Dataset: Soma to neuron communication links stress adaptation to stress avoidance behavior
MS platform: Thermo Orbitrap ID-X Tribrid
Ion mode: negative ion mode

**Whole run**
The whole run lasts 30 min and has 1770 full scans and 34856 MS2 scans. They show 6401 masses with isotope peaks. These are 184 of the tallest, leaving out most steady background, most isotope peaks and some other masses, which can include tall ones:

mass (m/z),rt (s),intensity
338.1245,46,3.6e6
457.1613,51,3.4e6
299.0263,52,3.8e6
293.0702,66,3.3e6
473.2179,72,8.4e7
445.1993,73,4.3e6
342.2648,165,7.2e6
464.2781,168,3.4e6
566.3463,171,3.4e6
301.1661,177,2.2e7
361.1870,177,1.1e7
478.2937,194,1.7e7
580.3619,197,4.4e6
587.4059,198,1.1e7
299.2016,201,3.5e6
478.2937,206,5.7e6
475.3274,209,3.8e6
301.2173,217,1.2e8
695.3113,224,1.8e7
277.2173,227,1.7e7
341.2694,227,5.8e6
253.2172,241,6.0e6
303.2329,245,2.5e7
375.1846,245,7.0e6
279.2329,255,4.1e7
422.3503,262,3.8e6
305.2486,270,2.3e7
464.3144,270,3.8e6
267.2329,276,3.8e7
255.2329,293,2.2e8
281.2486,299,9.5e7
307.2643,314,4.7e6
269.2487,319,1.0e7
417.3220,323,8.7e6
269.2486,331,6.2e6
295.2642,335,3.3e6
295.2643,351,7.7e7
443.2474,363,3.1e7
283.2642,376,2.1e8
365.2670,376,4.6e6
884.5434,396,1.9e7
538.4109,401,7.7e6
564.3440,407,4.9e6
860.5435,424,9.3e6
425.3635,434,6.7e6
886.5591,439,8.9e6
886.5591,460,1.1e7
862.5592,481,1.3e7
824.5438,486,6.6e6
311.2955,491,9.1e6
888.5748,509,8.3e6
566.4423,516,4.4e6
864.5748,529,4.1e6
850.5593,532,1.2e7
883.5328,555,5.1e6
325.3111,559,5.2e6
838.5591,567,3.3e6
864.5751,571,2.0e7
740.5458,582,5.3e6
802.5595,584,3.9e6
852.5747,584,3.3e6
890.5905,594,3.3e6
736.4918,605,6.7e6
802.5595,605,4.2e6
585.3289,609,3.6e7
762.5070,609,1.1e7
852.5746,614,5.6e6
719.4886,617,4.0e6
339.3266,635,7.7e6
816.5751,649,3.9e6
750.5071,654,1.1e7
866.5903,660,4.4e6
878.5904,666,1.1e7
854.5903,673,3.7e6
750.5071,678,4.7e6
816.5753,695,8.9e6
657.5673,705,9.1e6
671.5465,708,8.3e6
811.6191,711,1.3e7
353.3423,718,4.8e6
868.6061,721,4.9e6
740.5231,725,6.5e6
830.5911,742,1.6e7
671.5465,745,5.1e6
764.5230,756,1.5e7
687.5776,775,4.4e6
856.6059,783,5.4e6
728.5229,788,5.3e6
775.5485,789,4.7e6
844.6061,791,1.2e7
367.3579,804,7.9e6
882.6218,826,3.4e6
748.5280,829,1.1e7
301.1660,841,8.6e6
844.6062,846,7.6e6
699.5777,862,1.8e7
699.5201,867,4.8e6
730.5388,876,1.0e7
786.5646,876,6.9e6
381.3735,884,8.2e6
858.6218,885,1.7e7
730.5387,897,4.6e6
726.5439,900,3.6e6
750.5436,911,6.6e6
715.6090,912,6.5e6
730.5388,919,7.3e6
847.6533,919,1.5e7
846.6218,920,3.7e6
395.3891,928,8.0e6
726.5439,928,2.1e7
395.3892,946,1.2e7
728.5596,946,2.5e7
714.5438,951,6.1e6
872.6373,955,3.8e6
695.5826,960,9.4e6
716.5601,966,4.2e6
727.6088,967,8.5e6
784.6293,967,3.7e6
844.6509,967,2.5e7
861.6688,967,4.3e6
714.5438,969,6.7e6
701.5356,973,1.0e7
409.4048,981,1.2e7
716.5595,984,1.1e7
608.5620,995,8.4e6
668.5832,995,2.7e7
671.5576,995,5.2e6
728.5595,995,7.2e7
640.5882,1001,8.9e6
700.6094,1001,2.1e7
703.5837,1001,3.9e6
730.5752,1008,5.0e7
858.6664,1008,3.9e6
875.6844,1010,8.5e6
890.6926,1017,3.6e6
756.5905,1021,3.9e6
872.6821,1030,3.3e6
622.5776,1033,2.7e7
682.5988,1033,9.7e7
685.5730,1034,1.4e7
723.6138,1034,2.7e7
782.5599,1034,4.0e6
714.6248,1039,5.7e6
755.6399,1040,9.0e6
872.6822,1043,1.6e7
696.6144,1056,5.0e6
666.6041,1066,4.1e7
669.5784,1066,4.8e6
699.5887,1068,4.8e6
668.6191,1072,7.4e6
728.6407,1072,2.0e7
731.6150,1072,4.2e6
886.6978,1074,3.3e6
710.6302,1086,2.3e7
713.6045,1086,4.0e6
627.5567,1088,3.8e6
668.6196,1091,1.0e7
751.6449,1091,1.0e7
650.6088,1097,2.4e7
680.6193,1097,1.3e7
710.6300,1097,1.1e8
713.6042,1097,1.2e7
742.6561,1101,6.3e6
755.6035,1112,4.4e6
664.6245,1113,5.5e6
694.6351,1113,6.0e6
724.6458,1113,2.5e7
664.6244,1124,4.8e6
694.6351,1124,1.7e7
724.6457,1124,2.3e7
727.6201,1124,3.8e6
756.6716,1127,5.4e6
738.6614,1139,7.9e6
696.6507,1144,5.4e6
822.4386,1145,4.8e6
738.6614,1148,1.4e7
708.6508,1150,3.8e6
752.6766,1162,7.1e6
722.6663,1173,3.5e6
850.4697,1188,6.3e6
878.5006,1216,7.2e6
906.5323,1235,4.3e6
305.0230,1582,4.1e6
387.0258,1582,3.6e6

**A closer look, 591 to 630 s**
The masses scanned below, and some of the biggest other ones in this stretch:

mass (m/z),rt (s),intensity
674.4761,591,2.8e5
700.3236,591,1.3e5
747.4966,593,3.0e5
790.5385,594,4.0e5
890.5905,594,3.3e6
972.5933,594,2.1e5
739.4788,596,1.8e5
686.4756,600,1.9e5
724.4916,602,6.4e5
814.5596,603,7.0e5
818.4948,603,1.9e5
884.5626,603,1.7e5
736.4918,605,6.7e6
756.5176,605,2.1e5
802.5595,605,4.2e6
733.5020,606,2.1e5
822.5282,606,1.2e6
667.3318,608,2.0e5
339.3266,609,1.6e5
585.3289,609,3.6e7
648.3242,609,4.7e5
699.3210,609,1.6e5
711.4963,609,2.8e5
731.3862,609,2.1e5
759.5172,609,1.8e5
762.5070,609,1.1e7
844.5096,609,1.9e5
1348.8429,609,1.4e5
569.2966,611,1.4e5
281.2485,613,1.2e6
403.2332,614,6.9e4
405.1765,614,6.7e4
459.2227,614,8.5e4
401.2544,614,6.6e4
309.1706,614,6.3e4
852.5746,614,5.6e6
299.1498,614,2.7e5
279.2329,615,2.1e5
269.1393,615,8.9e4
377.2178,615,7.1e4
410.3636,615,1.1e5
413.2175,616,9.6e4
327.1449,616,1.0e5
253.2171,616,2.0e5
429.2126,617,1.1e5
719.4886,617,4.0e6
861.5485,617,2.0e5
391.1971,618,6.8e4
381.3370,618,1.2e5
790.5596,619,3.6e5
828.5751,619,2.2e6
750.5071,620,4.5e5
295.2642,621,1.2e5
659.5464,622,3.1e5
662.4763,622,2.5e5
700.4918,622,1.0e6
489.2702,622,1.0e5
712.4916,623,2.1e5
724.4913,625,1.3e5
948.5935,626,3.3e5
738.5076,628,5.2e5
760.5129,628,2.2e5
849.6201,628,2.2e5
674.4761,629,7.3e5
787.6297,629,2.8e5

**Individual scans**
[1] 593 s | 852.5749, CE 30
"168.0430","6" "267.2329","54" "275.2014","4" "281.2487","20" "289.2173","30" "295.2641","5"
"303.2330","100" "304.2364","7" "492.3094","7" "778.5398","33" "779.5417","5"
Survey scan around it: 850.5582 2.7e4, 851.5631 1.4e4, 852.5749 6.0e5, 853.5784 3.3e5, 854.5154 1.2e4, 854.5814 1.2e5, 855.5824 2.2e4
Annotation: Level 3: PC 37:5 | C45H80NO8P | [M+CH3COO]-.
Peak formulas, by exact mass:
778.5398 C44H77NO8P- loss of C3H6O2
492.3094 C24H47NO7P-
303.2330 C20H31O2-
295.2641 C19H35O2-
289.2173 C19H29O2-
281.2487 C18H33O2-
275.2014 C18H27O2-
267.2329 C17H31O2-
168.0430 C4H11NO4P-

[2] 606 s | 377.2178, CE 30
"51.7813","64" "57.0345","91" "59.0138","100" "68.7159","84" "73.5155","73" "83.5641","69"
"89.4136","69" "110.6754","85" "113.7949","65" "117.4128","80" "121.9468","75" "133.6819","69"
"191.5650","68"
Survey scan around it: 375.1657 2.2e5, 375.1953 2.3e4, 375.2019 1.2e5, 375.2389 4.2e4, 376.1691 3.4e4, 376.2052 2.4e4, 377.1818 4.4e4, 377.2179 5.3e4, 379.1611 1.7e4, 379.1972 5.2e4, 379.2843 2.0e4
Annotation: The ion is C18H33O8-. Some main peaks are unassigned, so the spectrum may be mixed.

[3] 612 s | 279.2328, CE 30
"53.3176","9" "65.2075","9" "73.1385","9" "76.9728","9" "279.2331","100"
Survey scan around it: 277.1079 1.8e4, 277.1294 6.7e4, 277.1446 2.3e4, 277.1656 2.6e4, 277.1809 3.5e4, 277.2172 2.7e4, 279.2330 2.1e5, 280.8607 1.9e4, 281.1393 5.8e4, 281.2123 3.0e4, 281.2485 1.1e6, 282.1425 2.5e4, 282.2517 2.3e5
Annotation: Ion formula probably C18H31O2-. This ion alone may not settle the call.

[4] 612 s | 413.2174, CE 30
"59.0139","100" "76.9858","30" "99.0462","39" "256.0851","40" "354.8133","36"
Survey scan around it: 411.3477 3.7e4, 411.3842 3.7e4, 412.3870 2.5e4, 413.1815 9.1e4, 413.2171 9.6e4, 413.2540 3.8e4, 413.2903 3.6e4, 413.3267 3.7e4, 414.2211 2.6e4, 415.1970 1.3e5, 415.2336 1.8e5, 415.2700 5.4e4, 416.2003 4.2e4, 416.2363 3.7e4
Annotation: Ion formula probably C21H33O8-. The spectrum may be mixed.

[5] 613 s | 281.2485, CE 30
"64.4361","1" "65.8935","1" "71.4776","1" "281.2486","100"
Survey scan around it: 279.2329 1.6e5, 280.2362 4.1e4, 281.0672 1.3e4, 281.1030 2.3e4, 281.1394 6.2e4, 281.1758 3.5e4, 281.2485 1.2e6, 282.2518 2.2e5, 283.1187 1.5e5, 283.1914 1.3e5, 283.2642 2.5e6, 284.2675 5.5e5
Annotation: Ion formula probably C18H33O2-. A better scan would help confirm this.

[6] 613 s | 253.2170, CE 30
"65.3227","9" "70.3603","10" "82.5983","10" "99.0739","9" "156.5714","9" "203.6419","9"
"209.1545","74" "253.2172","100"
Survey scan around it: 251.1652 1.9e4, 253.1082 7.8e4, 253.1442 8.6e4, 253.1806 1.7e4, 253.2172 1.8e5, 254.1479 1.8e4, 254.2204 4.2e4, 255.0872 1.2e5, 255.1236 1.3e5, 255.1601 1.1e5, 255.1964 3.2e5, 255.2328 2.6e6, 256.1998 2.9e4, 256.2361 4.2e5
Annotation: Tentatively the lipid FA 16:1 (C16H30O2, [M-H]-). A better scan would help confirm this. The spectrum may be mixed.
Peak formulas, by exact mass:
253.2172 precursor
209.1545 C13H21O2- loss of C3H8

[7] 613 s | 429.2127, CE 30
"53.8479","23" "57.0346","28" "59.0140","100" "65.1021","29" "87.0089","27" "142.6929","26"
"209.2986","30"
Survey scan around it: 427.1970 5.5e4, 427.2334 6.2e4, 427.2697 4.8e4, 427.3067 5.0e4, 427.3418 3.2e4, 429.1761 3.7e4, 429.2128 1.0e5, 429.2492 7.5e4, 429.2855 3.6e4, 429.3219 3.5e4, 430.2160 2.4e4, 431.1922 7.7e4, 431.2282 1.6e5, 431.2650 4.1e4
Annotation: Ion formula probably C21H33O9-. The spectrum may be mixed.
Peak formulas, by exact mass:
87.0089 C3H3O3-
59.0140 C2H3O2-
57.0346 C3H5O-

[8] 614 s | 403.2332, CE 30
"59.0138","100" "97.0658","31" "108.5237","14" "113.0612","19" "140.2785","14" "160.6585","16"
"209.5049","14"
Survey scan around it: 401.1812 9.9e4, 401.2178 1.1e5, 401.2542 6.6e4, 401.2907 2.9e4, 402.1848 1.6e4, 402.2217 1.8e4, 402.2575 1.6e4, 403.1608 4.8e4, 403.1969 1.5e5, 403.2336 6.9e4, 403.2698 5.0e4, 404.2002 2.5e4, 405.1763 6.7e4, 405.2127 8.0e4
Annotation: The ion is C20H35O8-. The spectrum may be mixed.
Peak formulas, by exact mass:
113.0612 C6H9O2-
97.0658 C6H9O-
59.0138 C2H3O2-

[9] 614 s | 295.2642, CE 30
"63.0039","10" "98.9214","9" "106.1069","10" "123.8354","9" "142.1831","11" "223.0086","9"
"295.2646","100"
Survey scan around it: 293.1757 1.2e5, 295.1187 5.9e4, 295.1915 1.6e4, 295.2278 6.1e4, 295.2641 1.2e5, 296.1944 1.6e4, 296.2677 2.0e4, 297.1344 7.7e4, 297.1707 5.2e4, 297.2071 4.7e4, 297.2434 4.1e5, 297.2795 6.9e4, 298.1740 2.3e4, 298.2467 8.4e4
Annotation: Ion formula probably C19H35O2-. A better scan would help confirm this. The spectrum may be mixed.

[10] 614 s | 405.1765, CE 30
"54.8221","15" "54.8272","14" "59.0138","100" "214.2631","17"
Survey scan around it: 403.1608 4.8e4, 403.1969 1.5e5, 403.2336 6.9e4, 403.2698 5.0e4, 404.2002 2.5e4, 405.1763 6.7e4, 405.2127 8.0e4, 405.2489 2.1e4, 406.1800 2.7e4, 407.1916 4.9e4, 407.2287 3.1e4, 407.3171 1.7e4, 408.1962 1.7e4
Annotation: The ion is C18H29O10-. A better scan would help confirm this. The spectrum may be mixed.
Peak formulas, by exact mass:
59.0138 C2H3O2-

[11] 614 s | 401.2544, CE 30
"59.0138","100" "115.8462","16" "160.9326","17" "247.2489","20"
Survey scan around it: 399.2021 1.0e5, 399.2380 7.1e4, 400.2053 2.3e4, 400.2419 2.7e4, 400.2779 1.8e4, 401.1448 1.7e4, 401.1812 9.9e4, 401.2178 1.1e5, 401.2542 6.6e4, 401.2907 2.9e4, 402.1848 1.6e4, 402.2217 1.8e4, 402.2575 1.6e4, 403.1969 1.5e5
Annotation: Ion formula probably C21H37O7-. This ion alone may not settle the call. The spectrum may be mixed.
Peak formulas, by exact mass:
59.0138 C2H3O2-

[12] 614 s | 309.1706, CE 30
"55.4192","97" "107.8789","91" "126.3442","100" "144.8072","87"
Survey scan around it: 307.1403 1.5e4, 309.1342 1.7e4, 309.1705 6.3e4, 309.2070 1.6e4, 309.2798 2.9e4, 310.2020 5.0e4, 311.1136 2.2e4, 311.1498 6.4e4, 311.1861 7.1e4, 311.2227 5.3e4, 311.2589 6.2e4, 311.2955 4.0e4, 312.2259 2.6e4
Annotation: Ion formula probably C17H25O5-. This ion alone may not settle the call. Some main peaks are unassigned, so the spectrum may be mixed.

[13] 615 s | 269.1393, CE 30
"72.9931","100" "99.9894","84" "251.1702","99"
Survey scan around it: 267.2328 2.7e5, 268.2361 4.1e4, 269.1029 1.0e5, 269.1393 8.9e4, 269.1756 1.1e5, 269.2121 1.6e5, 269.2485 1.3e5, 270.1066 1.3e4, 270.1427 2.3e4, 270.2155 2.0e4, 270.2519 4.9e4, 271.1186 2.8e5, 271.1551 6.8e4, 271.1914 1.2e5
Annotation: Ion formula probably C14H21O5-. A better scan would help confirm this. The spectrum may be mixed.

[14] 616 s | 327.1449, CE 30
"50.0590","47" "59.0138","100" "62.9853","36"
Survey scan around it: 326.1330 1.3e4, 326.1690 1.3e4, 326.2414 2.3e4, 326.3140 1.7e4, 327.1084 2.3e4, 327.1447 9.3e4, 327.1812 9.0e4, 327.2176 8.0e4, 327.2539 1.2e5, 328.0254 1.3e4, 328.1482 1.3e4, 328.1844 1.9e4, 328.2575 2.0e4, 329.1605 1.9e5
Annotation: Ion formula probably C16H23O7-. The spectrum may be mixed.
Peak formulas, by exact mass:
59.0138 C2H3O2-

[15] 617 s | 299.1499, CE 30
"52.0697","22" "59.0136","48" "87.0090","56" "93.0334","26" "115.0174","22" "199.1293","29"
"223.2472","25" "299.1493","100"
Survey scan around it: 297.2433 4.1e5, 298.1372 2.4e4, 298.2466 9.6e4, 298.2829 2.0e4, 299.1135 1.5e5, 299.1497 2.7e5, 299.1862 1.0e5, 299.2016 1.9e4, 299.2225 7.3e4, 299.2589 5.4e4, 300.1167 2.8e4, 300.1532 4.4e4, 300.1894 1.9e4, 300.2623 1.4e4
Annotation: The ion is C15H23O6-. A better scan would help confirm this. The spectrum may be mixed.

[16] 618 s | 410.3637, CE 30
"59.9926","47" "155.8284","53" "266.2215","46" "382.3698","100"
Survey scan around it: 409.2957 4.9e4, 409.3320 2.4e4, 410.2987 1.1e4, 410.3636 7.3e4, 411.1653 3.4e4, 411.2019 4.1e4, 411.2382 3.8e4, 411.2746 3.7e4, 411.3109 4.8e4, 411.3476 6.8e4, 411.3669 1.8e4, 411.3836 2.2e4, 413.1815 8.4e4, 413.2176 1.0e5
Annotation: The ion is C25H48NO3-. Some main peaks are unassigned, so the spectrum may be mixed.

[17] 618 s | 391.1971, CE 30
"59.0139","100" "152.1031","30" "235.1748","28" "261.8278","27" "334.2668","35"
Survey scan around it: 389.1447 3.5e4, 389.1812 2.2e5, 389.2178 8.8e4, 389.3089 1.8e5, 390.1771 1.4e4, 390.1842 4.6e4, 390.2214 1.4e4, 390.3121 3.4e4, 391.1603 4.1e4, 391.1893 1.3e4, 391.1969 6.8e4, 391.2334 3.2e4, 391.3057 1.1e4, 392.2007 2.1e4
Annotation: Ion formula probably C18H31O9-. A better scan would help confirm this. The spectrum may be mixed.

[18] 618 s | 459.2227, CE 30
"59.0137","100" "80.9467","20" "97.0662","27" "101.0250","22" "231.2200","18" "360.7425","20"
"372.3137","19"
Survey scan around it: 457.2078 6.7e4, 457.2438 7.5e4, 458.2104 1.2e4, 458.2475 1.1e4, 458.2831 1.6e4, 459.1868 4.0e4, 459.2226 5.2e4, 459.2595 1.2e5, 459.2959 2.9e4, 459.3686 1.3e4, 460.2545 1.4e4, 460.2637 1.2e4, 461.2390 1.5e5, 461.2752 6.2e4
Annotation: Ion formula probably C22H35O10-. A better scan would help confirm this. The spectrum may be mixed.
Peak formulas, by exact mass:
101.0250 C4H5O3-
97.0662 C6H9O-
59.0137 C2H3O2-

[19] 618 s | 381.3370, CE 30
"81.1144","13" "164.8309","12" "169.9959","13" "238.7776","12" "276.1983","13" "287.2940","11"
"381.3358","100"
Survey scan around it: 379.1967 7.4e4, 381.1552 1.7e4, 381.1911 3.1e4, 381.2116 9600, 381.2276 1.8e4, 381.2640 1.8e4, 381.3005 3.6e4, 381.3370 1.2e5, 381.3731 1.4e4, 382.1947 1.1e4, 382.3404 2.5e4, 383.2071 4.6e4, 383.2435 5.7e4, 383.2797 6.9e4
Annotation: The ion is C24H45O3-. A better scan would help confirm this. The spectrum may be mixed.

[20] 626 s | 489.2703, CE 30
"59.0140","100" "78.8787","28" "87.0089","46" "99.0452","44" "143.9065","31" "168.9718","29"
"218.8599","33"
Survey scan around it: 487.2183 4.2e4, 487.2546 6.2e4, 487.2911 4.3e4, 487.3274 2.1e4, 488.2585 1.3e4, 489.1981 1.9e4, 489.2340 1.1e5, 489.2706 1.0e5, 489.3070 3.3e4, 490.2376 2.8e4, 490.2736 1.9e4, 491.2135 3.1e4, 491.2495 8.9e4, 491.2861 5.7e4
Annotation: Ion formula probably C24H41O10-. This ion alone may not settle the call. The spectrum may be mixed.
Peak formulas, by exact mass:
99.0452 C5H7O2-
87.0089 C3H3O3-
59.0140 C2H3O2-

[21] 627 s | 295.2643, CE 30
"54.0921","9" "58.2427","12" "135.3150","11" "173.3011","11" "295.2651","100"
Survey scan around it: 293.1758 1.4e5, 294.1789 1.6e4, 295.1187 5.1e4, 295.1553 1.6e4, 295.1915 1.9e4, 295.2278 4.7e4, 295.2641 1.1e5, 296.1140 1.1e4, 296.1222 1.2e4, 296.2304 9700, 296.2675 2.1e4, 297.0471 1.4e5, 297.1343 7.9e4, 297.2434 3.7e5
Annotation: Ion formula probably C19H35O2-. A better scan would help confirm this. The spectrum may be mixed.

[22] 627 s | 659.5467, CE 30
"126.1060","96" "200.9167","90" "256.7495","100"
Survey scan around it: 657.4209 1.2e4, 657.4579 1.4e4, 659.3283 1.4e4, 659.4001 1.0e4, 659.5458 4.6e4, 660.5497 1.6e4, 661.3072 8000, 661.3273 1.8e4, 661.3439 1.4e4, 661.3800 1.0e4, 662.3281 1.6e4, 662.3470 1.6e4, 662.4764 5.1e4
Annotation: Ion formula probably C38H75O8-. A better scan would help confirm this. Some main peaks are unassigned, so the spectrum may be mixed.

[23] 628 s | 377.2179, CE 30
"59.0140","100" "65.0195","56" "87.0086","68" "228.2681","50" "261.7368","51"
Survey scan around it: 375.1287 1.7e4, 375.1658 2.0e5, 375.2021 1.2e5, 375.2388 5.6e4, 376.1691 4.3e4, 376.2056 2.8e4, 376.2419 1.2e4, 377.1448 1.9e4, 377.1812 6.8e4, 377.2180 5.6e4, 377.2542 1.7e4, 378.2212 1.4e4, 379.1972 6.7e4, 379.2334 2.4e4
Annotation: Ion formula probably C18H33O8-. The spectrum may be mixed.
Peak formulas, by exact mass:
87.0086 C3H3O3-
59.0140 C2H3O2-

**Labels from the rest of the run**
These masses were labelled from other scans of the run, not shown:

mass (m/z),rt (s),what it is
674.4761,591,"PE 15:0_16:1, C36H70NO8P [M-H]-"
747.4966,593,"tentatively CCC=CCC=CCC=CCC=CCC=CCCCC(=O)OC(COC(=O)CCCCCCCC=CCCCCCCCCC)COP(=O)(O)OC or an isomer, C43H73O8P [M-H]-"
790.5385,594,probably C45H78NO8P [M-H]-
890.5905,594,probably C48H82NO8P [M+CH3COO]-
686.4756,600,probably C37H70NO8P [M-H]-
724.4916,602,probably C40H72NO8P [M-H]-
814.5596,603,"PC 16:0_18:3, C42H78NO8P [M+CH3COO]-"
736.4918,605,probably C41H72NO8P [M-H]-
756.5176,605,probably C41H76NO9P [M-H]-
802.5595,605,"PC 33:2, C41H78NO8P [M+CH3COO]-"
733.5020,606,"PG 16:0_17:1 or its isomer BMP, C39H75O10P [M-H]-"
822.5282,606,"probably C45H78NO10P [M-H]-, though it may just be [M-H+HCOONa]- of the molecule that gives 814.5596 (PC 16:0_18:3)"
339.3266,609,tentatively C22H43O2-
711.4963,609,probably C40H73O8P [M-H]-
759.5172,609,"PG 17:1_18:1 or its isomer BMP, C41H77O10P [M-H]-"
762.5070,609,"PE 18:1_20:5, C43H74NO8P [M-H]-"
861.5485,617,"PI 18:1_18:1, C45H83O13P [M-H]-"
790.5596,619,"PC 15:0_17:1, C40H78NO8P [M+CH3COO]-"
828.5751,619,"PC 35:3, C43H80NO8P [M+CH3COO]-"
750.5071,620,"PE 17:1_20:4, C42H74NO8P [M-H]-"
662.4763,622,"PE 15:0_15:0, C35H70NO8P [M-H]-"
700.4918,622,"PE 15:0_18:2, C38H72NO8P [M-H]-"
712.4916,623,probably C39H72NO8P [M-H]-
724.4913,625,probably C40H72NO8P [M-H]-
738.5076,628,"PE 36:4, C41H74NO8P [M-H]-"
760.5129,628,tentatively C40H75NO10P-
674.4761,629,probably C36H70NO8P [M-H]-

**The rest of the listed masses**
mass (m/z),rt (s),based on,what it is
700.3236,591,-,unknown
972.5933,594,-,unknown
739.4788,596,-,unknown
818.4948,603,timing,probably [M-H+CH3COONa]- of the molecule that gives 736.4918 (C41H72NO8P)
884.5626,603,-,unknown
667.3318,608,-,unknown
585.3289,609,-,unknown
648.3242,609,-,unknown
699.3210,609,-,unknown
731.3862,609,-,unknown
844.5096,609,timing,probably [M-H+CH3COONa]- of the molecule that gives 762.5070 (PE 18:1_20:5)
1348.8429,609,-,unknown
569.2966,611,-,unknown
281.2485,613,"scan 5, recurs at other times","tentatively C18H33O2- (perhaps background, or a peak's tail)"
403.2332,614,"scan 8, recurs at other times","C20H35O8- (the spectrum may be mixed) (perhaps background, or a peak's tail)"
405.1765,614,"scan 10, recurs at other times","probably C18H29O10- (the spectrum may be mixed) (perhaps background, or a peak's tail)"
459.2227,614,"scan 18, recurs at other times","tentatively C22H35O10- (the spectrum may be mixed) (perhaps background, or a peak's tail)"
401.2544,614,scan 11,tentatively C21H37O7- (the spectrum may be mixed)
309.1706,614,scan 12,tentatively C17H25O5- (the spectrum may be mixed)
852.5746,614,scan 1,"PC 37:5, C45H80NO8P [M+CH3COO]-"
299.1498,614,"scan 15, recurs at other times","probably C15H23O6- (the spectrum may be mixed) (perhaps background, or a peak's tail)"
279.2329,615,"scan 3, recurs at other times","tentatively C18H31O2- (perhaps background, or a peak's tail)"
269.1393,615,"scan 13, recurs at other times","tentatively C14H21O5- (the spectrum may be mixed) (perhaps background, or a peak's tail)"
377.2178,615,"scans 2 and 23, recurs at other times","probably C18H33O8- (the spectrum may be mixed) (perhaps background, or a peak's tail)"
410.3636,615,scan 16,probably C25H48NO3- (the spectrum may be mixed)
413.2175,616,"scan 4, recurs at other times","tentatively C21H33O8- (the spectrum may be mixed) (perhaps background, or a peak's tail)"
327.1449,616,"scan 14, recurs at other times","tentatively C16H23O7- (the spectrum may be mixed) (perhaps background, or a peak's tail)"
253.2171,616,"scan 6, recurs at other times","tentatively FA 16:1, C16H30O2 [M-H]- (the spectrum may be mixed) (perhaps background, or a peak's tail)"
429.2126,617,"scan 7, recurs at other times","tentatively C21H33O9- (the spectrum may be mixed) (perhaps background, or a peak's tail)"
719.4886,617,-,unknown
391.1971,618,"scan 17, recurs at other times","tentatively C18H31O9- (the spectrum may be mixed) (perhaps background, or a peak's tail)"
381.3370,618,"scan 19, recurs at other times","probably C24H45O3- (the spectrum may be mixed) (perhaps background, or a peak's tail)"
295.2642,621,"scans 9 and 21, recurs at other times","tentatively C19H35O2- (the spectrum may be mixed) (perhaps background, or a peak's tail)"
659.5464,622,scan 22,tentatively C38H75O8- (the spectrum may be mixed)
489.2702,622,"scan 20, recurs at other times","tentatively C24H41O10- (the spectrum may be mixed) (perhaps background, or a peak's tail)"
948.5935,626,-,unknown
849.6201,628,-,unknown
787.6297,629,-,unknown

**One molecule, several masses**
- At 605 s, 2 masses probably come from one molecule, C41H72NO8P: 736.4918 [M-H]- and 818.4948 [M-H+CH3COONa]-.
- At 609 s, 2 masses probably come from one molecule, PE 18:1_20:5 (C43H74NO8P): 762.5070 [M-H]- and 844.5096 [M-H+CH3COONa]-.